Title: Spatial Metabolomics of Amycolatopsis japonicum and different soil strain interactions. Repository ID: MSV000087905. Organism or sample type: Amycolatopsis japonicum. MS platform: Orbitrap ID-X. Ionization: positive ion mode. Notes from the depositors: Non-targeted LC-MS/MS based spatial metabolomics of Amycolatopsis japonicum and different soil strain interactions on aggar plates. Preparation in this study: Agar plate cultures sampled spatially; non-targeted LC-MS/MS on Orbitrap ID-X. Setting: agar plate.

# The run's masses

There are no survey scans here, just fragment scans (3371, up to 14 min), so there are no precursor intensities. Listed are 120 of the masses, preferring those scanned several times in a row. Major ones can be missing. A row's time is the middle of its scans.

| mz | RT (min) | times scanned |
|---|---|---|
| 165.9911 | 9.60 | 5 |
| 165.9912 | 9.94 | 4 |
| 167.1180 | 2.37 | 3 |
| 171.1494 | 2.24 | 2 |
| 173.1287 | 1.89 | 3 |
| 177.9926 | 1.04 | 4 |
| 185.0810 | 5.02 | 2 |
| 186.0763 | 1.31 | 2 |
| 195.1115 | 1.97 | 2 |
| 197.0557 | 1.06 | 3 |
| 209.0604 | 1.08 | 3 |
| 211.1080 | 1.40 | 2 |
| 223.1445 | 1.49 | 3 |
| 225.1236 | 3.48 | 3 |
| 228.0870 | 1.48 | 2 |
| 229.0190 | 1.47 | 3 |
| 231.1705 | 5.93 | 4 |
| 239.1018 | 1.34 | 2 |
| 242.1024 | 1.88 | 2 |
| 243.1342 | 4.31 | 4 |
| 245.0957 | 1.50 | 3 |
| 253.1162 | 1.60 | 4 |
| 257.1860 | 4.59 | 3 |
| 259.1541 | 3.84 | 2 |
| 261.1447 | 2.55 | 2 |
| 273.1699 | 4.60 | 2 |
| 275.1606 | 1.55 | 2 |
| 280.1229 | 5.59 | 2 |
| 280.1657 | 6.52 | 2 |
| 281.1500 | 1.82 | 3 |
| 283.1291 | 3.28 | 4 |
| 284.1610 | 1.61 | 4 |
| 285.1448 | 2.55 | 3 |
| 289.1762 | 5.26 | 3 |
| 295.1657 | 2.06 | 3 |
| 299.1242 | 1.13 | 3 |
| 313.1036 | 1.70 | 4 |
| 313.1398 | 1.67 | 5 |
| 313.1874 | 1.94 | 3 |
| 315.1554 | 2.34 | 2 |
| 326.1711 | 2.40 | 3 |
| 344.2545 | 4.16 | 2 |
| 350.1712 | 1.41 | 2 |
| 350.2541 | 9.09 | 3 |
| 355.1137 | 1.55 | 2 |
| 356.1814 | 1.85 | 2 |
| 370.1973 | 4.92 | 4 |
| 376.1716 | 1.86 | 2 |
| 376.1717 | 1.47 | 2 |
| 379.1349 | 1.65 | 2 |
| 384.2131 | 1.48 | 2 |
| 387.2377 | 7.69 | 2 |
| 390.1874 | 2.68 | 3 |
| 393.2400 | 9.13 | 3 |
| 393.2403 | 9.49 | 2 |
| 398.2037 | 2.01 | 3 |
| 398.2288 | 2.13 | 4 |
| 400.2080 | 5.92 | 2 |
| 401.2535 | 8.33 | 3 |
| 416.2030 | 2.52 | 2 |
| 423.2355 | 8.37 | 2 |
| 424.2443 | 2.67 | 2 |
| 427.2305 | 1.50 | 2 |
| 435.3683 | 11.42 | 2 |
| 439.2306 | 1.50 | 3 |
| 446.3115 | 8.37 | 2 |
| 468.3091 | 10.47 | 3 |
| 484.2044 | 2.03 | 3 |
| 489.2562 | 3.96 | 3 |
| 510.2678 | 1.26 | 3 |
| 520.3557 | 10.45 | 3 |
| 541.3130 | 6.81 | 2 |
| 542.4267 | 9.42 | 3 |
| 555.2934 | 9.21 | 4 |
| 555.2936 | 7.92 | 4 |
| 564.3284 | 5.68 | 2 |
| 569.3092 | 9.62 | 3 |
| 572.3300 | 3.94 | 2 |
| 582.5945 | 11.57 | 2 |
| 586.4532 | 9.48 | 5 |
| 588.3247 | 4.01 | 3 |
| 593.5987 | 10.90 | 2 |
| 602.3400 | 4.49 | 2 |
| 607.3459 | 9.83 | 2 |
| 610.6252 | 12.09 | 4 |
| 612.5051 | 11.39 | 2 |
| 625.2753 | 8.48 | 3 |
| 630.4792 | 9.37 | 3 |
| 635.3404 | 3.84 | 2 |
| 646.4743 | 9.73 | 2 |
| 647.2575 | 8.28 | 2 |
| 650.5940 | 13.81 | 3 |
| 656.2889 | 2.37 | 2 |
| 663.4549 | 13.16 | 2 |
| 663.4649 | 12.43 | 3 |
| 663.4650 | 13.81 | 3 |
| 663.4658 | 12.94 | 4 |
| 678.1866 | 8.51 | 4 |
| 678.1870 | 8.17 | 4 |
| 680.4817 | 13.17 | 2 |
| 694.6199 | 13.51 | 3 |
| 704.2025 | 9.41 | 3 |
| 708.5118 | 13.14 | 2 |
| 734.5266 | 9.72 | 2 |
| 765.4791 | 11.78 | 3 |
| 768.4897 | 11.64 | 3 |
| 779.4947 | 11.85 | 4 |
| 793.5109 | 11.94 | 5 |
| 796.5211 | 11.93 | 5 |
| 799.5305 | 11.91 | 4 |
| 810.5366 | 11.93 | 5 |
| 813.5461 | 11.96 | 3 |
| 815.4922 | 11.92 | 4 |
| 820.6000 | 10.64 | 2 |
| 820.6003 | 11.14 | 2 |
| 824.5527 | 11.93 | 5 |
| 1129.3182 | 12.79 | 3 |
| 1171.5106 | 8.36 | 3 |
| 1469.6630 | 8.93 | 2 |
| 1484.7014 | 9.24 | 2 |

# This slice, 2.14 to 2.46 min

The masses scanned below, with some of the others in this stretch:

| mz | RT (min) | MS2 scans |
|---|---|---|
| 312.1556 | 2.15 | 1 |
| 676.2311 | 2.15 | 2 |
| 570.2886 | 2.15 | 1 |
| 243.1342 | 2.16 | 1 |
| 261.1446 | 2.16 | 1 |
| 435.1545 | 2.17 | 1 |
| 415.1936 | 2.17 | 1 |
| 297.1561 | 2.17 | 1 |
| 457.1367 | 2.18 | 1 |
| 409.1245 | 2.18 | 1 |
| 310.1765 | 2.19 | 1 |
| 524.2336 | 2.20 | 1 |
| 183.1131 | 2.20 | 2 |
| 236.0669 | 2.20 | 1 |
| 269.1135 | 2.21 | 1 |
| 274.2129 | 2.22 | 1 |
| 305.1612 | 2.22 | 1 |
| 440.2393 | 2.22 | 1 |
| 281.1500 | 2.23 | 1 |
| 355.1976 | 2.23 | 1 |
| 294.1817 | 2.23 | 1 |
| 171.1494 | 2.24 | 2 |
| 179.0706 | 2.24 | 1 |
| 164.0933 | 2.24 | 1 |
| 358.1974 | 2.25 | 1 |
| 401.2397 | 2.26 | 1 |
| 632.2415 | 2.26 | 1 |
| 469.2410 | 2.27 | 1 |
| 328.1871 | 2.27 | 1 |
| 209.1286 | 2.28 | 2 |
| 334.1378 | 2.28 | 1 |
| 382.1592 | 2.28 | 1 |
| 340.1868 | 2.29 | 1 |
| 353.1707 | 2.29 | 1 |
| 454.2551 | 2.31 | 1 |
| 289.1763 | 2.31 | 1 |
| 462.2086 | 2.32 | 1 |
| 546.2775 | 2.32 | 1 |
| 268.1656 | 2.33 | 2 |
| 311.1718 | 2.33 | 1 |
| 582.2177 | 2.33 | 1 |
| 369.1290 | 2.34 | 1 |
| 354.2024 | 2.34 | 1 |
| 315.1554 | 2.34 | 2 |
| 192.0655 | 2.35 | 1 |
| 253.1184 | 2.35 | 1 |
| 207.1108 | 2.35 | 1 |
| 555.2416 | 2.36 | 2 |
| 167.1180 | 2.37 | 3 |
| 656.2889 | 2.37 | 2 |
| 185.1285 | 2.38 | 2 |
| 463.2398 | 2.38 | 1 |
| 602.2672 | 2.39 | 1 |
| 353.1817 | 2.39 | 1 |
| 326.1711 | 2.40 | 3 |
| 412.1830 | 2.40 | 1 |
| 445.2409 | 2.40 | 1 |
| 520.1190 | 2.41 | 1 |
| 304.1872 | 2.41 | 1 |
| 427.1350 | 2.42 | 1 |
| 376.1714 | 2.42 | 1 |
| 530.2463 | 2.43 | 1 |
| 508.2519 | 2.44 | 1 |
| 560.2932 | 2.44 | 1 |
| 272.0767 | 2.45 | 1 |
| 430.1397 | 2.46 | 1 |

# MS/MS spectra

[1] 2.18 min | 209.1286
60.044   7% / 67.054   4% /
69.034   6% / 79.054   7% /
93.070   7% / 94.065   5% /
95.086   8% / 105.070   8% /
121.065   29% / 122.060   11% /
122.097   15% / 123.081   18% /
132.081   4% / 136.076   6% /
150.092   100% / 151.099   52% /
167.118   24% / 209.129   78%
The ion is C11H17N2O2+.
Fragment ions: 209.129: C11H17N2O2+ (precursor); 167.118: C9H15N2O+; 151.099: C9H13NO+•; 150.092: C9H12NO+; 136.076: C8H10NO+; 132.081: C9H10N+; 123.081: C8H11O+; 122.097: C8H12N+; 122.060: C7H8NO+; 121.065: C8H9O+; 105.070: C8H9+; 95.086: C7H11+; 94.065: C6H8N+; 93.070: C7H9+; 79.054: C6H7+; 69.034: C4H5O+; 67.054: C5H7+; 60.044: C2H6NO+

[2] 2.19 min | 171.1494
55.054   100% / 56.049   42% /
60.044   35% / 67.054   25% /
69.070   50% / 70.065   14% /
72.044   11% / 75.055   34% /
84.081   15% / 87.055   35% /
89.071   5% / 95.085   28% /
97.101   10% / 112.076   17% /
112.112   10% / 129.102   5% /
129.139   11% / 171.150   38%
Ion C9H19N2O+, likely [M+H]+ of C9H18N2O; structure open.
Fragment ions: 171.150: C9H19N2O+ (precursor); 129.139: C7H17N2+; 129.102: C6H13N2O+; 112.112: C7H14N+; 112.076: C6H10NO+; 97.101: C7H13+; 95.085: C7H11+; 89.071: C3H9N2O+; 87.055: C3H7N2O+; 84.081: C5H10N+; 75.055: C2H7N2O+; 72.044: C3H6NO+; 70.065: C4H8N+; 69.070: C5H9+; 67.054: C5H7+; 60.044: C2H6NO+; 56.049: C3H6N+; 55.054: C4H7+

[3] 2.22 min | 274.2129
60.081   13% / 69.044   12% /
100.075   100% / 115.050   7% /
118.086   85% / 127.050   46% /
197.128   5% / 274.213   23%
Best ion formula, uncertain: C13H28N3O3+.
Fragment ions: 274.213: C13H28N3O3+ (precursor); 197.128: C10H17N2O2+; 127.050: C5H7N2O2+; 118.086: C5H12NO2+; 115.050: C4H7N2O2+; 100.075: C5H10NO+; 69.044: C3H5N2+; 60.081: C3H10N+

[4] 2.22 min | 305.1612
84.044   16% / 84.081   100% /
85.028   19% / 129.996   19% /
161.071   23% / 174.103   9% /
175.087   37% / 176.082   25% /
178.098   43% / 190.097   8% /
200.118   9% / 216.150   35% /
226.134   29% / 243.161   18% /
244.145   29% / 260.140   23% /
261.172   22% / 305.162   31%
Mass differences fit CO2 to 261.172, CH3NO to 260.140. Candidate ion formulas, none certain: C15H21N4O3+ 0.61. The first would be C15H20N4O3 as [M+H]+. Assuming C15H21N4O3+: fragments: 261.172 C14H21N4O+, 244.145 C14H18N3O+, 243.161 C14H19N4+, 226.134 C14H16N3+, 216.150 C13H18N3+, 200.118 C12H14N3+, 190.097 C10H12N3O+, 178.098 C9H12N3O+, 176.082 C9H10N3O+, 175.087 C10H11N2O+, 174.103 C10H12N3+, 161.071 C9H9N2O+, 85.028 C4H5O2+, 84.081 C5H10N+, 84.044 C4H6NO+.

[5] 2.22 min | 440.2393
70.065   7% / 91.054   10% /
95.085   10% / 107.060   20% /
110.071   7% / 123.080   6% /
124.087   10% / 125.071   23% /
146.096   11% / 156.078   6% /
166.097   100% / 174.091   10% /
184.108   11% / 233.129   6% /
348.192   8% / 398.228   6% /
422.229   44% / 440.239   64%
Best ion formula, uncertain: C21H34N3O7+.
Fragment ions: 440.239: C21H34N3O7+ (precursor); 422.229: C21H32N3O6+; 398.228: C19H32N3O6+; 348.192: C18H26N3O4+; 233.129: C13H17N2O2+; 184.108: C8H14N3O2+; 174.091: C11H12NO+; 166.097: C8H12N3O+; 146.096: C10H12N+; 125.071: C6H9N2O+; 124.087: C6H10N3+; 123.080: C8H11O+; 110.071: C5H8N3+; 107.060: C6H7N2+; 95.085: C7H11+; 91.054: C7H7+; 70.065: C4H8N+

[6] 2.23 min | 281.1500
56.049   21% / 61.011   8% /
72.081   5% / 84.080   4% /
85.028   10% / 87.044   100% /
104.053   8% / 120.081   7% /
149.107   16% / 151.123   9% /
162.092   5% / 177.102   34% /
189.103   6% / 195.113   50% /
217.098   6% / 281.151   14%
Best ion formula, uncertain: C14H21N2O4+. Another ion of the same compound would help confirm this.
Fragment ions: 281.151: C14H21N2O4+ (precursor); 217.098: C12H13N2O2+; 195.113: C10H15N2O2+; 189.103: C11H13N2O+; 177.102: C10H13N2O+; 162.092: C10H12NO+; 151.123: C9H15N2+; 149.107: C9H13N2+; 120.081: C8H10N+; 87.044: C4H7O2+; 85.028: C4H5O2+; 84.080: C5H10N+; 72.081: C4H10N+; 56.049: C3H6N+

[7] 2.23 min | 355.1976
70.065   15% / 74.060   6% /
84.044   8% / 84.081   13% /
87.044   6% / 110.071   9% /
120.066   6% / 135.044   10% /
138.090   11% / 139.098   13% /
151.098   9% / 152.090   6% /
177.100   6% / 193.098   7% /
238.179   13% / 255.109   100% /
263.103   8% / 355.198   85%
Small ions: 151.098 C7H11N4+, 139.098 C6H11N4+, 120.066 C4H10NO3+, 110.071 C5H8N3+, 87.044 C4H7O2+, 84.081 C5H10N+, 84.044 C4H6NO+, 74.060 C3H8NO+, 70.065 C4H8N+. Candidate ion formulas, none certain: C16H27N4O5+ 0.35.

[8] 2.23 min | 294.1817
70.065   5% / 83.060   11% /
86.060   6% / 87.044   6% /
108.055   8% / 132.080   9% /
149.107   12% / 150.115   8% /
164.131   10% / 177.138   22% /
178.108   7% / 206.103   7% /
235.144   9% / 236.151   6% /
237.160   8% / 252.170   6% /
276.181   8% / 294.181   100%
Best ion formula, uncertain: C15H24N3O3+.
Fragment ions: 294.181: C15H24N3O3+ (precursor); 252.170: C13H22N3O2+; 237.160: C13H21N2O2+; 236.151: C13H20N2O2+•; 235.144: C13H19N2O2+; 177.138: C11H17N2+; 164.131: C10H16N2+•; 150.115: C9H14N2+•; 149.107: C9H13N2+; 132.080: C9H10N+; 108.055: C5H6N3+; 87.044: C4H7O2+; 86.060: C4H8NO+; 83.060: C4H7N2+; 70.065: C4H8N+

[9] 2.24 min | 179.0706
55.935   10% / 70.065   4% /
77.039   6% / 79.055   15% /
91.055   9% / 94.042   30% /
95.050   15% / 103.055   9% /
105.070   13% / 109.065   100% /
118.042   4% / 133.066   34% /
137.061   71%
Ion C10H11O3+, likely [M+H]+ of C10H10O3; structure open.
Fragment ions: 133.066: C9H9O+; 109.065: C7H9O+; 105.070: C8H9+; 103.055: C8H7+; 95.050: C6H7O+; 94.042: C6H6O+•; 91.055: C7H7+; 79.055: C6H7+; 77.039: C6H5+

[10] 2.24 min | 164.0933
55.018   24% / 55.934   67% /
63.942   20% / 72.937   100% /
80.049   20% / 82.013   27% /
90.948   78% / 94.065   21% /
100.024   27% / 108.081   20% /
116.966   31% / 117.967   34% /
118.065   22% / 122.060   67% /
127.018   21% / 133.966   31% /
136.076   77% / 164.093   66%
Small ions: 136.076 C8H10NO+, 122.060 C7H8NO+, 118.065 C8H8N+, 108.081 C7H10N+, 94.065 C6H8N+.

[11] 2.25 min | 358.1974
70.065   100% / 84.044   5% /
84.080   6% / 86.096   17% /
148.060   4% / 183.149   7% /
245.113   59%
[M+H]+ of C16H27N3O6; a weak lead is Ile-Pro-Glu, CCC(C)C(N)C(=O)N1CCCC1C(=O)NC(CCC(=O)O)C(=O)O or something close to it.
Fragment ions: 245.113: C10H17N2O5+; 183.149: C10H19N2O+; 148.060: C5H10NO4+; 86.096: C5H12N+; 84.080: C5H10N+; 84.044: C4H6NO+; 70.065: C4H8N+
Chance of each structure for C16H27N3O6 [M+H]+: Ile-Pro-Glu, CCC(C)C(N)C(=O)N1CCCC1C(=O)NC(CCC(=O)O)C(=O)O 13%; Leu-Pro-Glu, CC(C)CC(N)C(=O)N1CCCC1C(=O)NC(CCC(=O)O)C(=O)O 10%; something else 77%

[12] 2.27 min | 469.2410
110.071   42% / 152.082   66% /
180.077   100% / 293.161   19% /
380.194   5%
Ion C20H33N6O7+, likely [M+H]+ of C20H32N6O7; structure open. Likely class: Polypeptides.
Fragment ions: 380.194: C17H26N5O5+; 293.161: C14H21N4O3+; 180.077: C8H10N3O2+; 152.082: C7H10N3O+; 110.071: C5H8N3+
Chance of each structure for C20H32N6O7 [M+H]+: CC(=O)NC(Cc1cnc[nH]1)C(=O)NC(CC(C)C)C(=O)NC(CO)C(=O)NC(C)C(=O)O (in silico) 12%; something else 88%

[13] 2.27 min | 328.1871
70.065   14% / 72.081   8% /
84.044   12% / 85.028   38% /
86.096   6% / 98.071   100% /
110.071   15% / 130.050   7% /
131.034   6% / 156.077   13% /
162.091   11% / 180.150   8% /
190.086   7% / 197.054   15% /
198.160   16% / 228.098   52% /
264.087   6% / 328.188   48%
Best ion formula, uncertain: C15H26N3O5+.
Fragment ions: 328.188: C15H26N3O5+ (precursor); 228.098: C9H14N3O4+; 198.160: C10H20N3O+; 180.150: C10H18N3+; 162.091: C10H12NO+; 156.077: C6H10N3O2+; 131.034: C5H7O4+; 130.050: C5H8NO3+; 110.071: C5H8N3+; 98.071: C4H8N3+; 86.096: C5H12N+; 85.028: C4H5O2+; 84.044: C4H6NO+; 72.081: C4H10N+; 70.065: C4H8N+

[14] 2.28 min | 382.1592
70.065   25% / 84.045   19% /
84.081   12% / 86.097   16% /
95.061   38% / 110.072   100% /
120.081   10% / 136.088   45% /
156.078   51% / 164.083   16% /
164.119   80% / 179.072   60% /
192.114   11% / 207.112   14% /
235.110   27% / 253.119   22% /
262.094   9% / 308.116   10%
Small ions: 120.081 C8H10N+, 95.061 C5H7N2+, 86.097 C5H12N+, 84.081 C5H10N+, 84.045 C4H6NO+, 70.065 C4H8N+.

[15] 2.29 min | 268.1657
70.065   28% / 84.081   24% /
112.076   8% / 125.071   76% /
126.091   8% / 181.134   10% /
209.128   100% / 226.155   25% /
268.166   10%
Ion C13H22N3O3+, likely [M+H]+ of C13H21N3O3; structure open.
Fragment ions: 268.166: C13H22N3O3+ (precursor); 226.155: C11H20N3O2+; 209.128: C11H17N2O2+; 181.134: C10H17N2O+; 126.091: C7H12NO+; 125.071: C6H9N2O+; 112.076: C6H10NO+; 84.081: C5H10N+; 70.065: C4H8N+
Chance of each structure for C13H21N3O3 [M+H]+: CC(=O)NCCCCC1NC(=O)C2CCCN2C1=O (in silico) 21%; something else 79%

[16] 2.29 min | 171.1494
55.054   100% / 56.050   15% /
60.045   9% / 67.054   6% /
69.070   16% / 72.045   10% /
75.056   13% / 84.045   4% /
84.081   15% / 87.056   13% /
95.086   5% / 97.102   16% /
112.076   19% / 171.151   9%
Ion C9H19N2O+, likely [M+H]+ of C9H18N2O; structure open.
Fragment ions: 171.151: C9H19N2O+ (precursor); 112.076: C6H10NO+; 97.102: C7H13+; 95.086: C7H11+; 87.056: C3H7N2O+; 84.081: C5H10N+; 84.045: C4H6NO+; 75.056: C2H7N2O+; 72.045: C3H6NO+; 69.070: C5H9+; 67.054: C5H7+; 60.045: C2H6NO+; 56.050: C3H6N+; 55.054: C4H7+

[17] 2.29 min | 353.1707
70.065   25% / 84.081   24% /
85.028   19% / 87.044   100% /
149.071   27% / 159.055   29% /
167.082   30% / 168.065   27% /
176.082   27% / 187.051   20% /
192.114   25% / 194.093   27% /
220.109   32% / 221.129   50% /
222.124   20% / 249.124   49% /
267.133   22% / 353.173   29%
Best ion formula, uncertain: C17H25N2O6+.
Fragment ions: 353.173: C17H25N2O6+ (precursor); 267.133: C13H19N2O4+; 249.124: C13H17N2O3+; 222.124: C13H18O3+•; 221.129: C12H17N2O2+; 220.109: C13H16O3+•; 194.093: C11H14O3+•; 192.114: C12H16O2+•; 187.051: C10H7N2O2+; 176.082: C11H12O2+•; 168.065: C8H10NO3+; 167.082: C8H11N2O2+; 159.055: C9H7N2O+; 149.071: C8H9N2O+; 87.044: C4H7O2+; 85.028: C4H5O2+; 84.081: C5H10N+; 70.065: C4H8N+
Chance of each structure for C17H24N2O6 [M+H]+: COc1ccc(NC(C)=O)cc1N(CCOC(C)=O)CCOC(C)=O 38%; something else 62%

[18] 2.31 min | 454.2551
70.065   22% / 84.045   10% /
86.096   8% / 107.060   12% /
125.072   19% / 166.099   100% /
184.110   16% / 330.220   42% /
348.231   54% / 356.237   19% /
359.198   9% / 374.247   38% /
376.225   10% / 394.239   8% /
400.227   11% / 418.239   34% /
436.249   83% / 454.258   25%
Small ions: 107.060 C6H7N2+, 86.096 C5H12N+, 84.045 C4H6NO+, 70.065 C4H8N+.

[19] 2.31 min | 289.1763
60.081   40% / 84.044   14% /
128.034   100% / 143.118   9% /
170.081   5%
Best ion formula, uncertain: C13H25N2O5+.
Fragment ions: 170.081: C8H12NO3+; 143.118: C7H15N2O+; 128.034: C5H6NO3+; 84.044: C4H6NO+; 60.081: C3H10N+

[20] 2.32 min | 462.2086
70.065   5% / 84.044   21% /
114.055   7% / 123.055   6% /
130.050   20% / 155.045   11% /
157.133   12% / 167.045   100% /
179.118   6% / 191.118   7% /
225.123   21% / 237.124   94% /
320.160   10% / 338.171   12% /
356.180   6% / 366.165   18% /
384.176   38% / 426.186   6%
Candidate ion formulas, none certain: C19H32N3O10+ 0.64. The first would be C19H31N3O10 as [M+H]+. Assuming C19H32N3O10+: fragments: 426.186 C19H28N3O8+, 384.176 C17H26N3O7+, 366.165 C17H24N3O6+, 338.171 C16H24N3O5+, 320.160 C16H22N3O4+, 237.124 C12H17N2O3+, 225.123 C11H17N2O3+, 191.118 C11H15N2O+, 179.118 C10H15N2O+, 167.045 C7H7N2O3+, 157.133 C8H17N2O+, 155.045 C6H7N2O3+, 130.050 C5H8NO3+, 123.055 C6H7N2O+, 114.055 C5H8NO2+, 84.044 C4H6NO+, 70.065 C4H8N+.

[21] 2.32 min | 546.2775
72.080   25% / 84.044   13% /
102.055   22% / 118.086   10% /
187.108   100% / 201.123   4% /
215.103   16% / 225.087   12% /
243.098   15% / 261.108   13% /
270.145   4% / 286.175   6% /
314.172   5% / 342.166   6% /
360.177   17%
Ion C23H40N5O10+, likely [M+H]+ of C23H39N5O10; structure open. Likely class: Carboxylic acids and derivatives. This scan alone may not settle the call.
Fragment ions: 360.177: C15H26N3O7+; 342.166: C15H24N3O6+; 286.175: C13H24N3O4+; 270.145: C12H20N3O4+; 261.108: C10H17N2O6+; 243.098: C10H15N2O5+; 225.087: C10H13N2O4+; 215.103: C9H15N2O4+; 201.123: C9H17N2O3+; 187.108: C8H15N2O3+; 118.086: C5H12NO2+; 102.055: C4H8NO2+; 84.044: C4H6NO+; 72.080: C4H10N+

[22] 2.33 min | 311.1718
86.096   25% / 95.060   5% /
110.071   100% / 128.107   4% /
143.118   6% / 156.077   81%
Ion C14H23N4O4+, likely [M+H]+ of C14H22N4O4; structure open.
Fragment ions: 156.077: C6H10N3O2+; 143.118: C7H15N2O+; 128.107: C7H14NO+; 110.071: C5H8N3+; 95.060: C5H7N2+; 86.096: C5H12N+

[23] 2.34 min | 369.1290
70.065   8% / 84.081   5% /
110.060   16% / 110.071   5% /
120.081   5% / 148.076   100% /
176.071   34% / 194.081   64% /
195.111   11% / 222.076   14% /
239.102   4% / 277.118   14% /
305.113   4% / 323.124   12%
Best ion formula, uncertain: C16H21N2O8+.
Fragment ions: 323.124: C15H19N2O6+; 305.113: C15H17N2O5+; 277.118: C14H17N2O4+; 239.102: C11H15N2O4+; 222.076: C11H12NO4+; 194.081: C10H12NO3+; 176.071: C10H10NO2+; 148.076: C9H10NO+; 120.081: C8H10N+; 110.060: C6H8NO+; 84.081: C5H10N+; 70.065: C4H8N+

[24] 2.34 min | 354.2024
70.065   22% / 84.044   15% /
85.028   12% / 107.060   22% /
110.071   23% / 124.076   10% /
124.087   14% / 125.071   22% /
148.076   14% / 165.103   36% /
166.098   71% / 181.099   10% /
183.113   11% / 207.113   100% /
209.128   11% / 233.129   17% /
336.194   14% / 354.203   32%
Ion C17H28N3O5+, likely [M+H]+ of C17H27N3O5; structure open.
Fragment ions: 354.203: C17H28N3O5+ (precursor); 233.129: C13H17N2O2+; 209.128: C11H17N2O2+; 207.113: C11H15N2O2+; 183.113: C9H15N2O2+; 166.098: C8H12N3O+; 165.103: C9H13N2O+; 148.076: C9H10NO+; 125.071: C6H9N2O+; 124.087: C6H10N3+; 124.076: C7H10NO+; 110.071: C5H8N3+; 107.060: C6H7N2+; 85.028: C4H5O2+; 84.044: C4H6NO+; 70.065: C4H8N+

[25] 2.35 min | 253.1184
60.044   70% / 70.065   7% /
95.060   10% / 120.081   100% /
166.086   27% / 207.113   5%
Tentative: Ser-phe (C12H16N2O4, [M+H]+), NC(CO)C(=O)NC(Cc1ccccc1)C(=O)O, or a close isomer.
Fragment ions: 207.113: C11H15N2O2+; 166.086: C9H12NO2+; 120.081: C8H10N+; 70.065: C4H8N+; 60.044: C2H6NO+

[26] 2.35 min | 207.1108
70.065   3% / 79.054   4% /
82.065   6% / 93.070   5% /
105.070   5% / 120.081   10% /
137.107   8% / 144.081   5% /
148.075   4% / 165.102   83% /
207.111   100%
Ion C9H16N2NaO2+, likely [M+Na]+ of C9H16N2O2; structure open. Another ion of the same compound would help confirm this.
Fragment ions: 207.111: C9H16N2NaO2+ (precursor); 165.102: C9H13N2O+; 148.075: C9H10NO+; 137.107: C8H13N2+; 120.081: C8H10N+; 105.070: C8H9+; 93.070: C7H9+; 82.065: C5H8N+; 79.054: C6H7+; 70.065: C4H8N+

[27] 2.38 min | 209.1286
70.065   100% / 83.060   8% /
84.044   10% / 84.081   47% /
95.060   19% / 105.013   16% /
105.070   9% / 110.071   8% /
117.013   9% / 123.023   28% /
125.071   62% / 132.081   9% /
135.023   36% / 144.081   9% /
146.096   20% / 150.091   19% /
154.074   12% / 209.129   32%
The ion is C11H17N2O2+.
Fragment ions: 209.129: C11H17N2O2+ (precursor); 154.074: C7H10N2O2+•; 150.091: C9H12NO+; 146.096: C10H12N+; 144.081: C10H10N+; 132.081: C9H10N+; 125.071: C6H9N2O+; 105.070: C8H9+; 95.060: C5H7N2+; 84.081: C5H10N+; 84.044: C4H6NO+; 83.060: C4H7N2+; 70.065: C4H8N+

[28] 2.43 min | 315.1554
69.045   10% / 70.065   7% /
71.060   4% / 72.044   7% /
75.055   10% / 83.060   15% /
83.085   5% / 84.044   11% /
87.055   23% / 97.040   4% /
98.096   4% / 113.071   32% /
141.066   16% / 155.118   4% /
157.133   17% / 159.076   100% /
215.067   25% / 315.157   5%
The ion is C14H23N2O6+.
Fragment ions: 315.157: C14H23N2O6+ (precursor); 215.067: C8H11N2O5+; 159.076: C6H11N2O3+; 157.133: C8H17N2O+; 155.118: C8H15N2O+; 141.066: C6H9N2O2+; 113.071: C5H9N2O+; 98.096: C6H12N+; 97.040: C4H5N2O+; 87.055: C3H7N2O+; 84.044: C4H6NO+; 83.085: C6H11+; 83.060: C4H7N2+; 75.055: C2H7N2O+; 72.044: C3H6NO+; 71.060: C3H7N2+; 70.065: C4H8N+; 69.045: C3H5N2+

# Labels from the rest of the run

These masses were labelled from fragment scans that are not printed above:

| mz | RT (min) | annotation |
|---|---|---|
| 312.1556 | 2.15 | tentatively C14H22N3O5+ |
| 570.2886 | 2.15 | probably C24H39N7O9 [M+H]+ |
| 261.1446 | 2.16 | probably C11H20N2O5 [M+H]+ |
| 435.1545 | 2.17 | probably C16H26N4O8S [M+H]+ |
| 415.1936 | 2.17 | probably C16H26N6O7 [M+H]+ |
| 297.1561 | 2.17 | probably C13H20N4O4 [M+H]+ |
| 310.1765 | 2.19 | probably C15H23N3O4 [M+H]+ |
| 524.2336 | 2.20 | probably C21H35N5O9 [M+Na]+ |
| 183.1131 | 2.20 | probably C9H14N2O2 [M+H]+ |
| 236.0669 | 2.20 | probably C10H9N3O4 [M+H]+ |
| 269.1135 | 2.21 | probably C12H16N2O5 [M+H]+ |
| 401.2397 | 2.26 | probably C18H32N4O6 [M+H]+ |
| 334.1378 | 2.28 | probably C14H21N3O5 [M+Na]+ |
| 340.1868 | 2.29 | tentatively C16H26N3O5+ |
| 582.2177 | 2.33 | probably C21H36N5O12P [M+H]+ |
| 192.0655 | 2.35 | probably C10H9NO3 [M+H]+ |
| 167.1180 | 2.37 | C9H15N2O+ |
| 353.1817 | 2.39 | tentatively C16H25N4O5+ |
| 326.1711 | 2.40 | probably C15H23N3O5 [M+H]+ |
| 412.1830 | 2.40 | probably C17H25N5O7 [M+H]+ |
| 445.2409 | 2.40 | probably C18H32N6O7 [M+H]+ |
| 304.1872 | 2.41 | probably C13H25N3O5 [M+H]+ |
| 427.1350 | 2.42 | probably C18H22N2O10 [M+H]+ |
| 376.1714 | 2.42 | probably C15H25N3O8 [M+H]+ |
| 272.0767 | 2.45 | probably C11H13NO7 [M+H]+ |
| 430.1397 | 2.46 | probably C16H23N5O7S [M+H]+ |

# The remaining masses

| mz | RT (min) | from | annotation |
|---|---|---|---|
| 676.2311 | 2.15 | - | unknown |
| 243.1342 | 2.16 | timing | probably [M+H-H2O]+ of the molecule that gives 261.1446 (C11H20N2O5) |
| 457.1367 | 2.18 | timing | probably [M+Na]+ of the molecule that gives 435.1545 (C16H26N4O8S) |
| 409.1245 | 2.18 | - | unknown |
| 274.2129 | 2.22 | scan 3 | tentatively C13H28N3O3+ |
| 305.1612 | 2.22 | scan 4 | unknown |
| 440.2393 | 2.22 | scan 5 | tentatively C21H34N3O7+ |
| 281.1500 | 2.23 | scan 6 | tentatively C14H21N2O4+ |
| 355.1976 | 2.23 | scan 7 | unknown |
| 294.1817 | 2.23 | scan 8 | tentatively C15H24N3O3+ |
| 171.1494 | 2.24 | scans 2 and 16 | probably C9H18N2O [M+H]+ |
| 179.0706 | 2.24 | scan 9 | probably C10H10O3 [M+H]+ |
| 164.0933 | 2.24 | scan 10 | unknown |
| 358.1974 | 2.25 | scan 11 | tentatively Ile-Pro-Glu or an isomer, C16H27N3O6 [M+H]+ |
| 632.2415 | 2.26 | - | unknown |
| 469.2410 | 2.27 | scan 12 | probably C20H32N6O7 [M+H]+ |
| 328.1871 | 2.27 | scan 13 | tentatively C15H26N3O5+ |
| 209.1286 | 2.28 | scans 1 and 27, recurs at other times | C11H17N2O2+ (perhaps background, or a peak's tail) |
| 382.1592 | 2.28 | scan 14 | unknown |
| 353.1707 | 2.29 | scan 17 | tentatively C17H25N2O6+ |
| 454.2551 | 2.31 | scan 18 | unknown |
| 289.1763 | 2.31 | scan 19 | tentatively C13H25N2O5+ |
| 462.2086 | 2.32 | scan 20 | unknown |
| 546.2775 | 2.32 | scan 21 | probably C23H39N5O10 [M+H]+ |
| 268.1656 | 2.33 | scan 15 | probably C13H21N3O3 [M+H]+ |
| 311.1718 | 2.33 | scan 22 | probably C14H22N4O4 [M+H]+ |
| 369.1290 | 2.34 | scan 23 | tentatively C16H21N2O8+ |
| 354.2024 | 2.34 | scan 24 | probably C17H27N3O5 [M+H]+ |
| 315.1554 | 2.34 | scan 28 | C14H23N2O6+ |
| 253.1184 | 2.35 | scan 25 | tentatively Ser-phe or an isomer, C12H16N2O4 [M+H]+ |
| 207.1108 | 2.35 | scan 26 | probably C9H16N2O2 [M+Na]+ |
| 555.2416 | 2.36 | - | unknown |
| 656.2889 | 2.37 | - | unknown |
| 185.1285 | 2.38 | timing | probably [M+H]+ of the molecule that gives 207.1108 (C9H16N2O2) |
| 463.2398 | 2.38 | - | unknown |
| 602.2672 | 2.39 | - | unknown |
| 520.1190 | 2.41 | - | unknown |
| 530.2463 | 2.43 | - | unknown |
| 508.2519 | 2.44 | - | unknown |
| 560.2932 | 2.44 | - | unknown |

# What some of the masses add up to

- At 2.16 min, 2 masses probably come from one molecule, C11H20N2O5: 261.1446 [M+H]+ and 243.1342 [M+H-H2O]+.
- At 2.17 min, 2 masses probably come from one molecule, C16H26N4O8S: 435.1545 [M+H]+ and 457.1367 [M+Na]+.
- At 2.35 min, 2 masses probably come from one molecule, C9H16N2O2: 207.1108 [M+Na]+ and 185.1285 [M+H]+.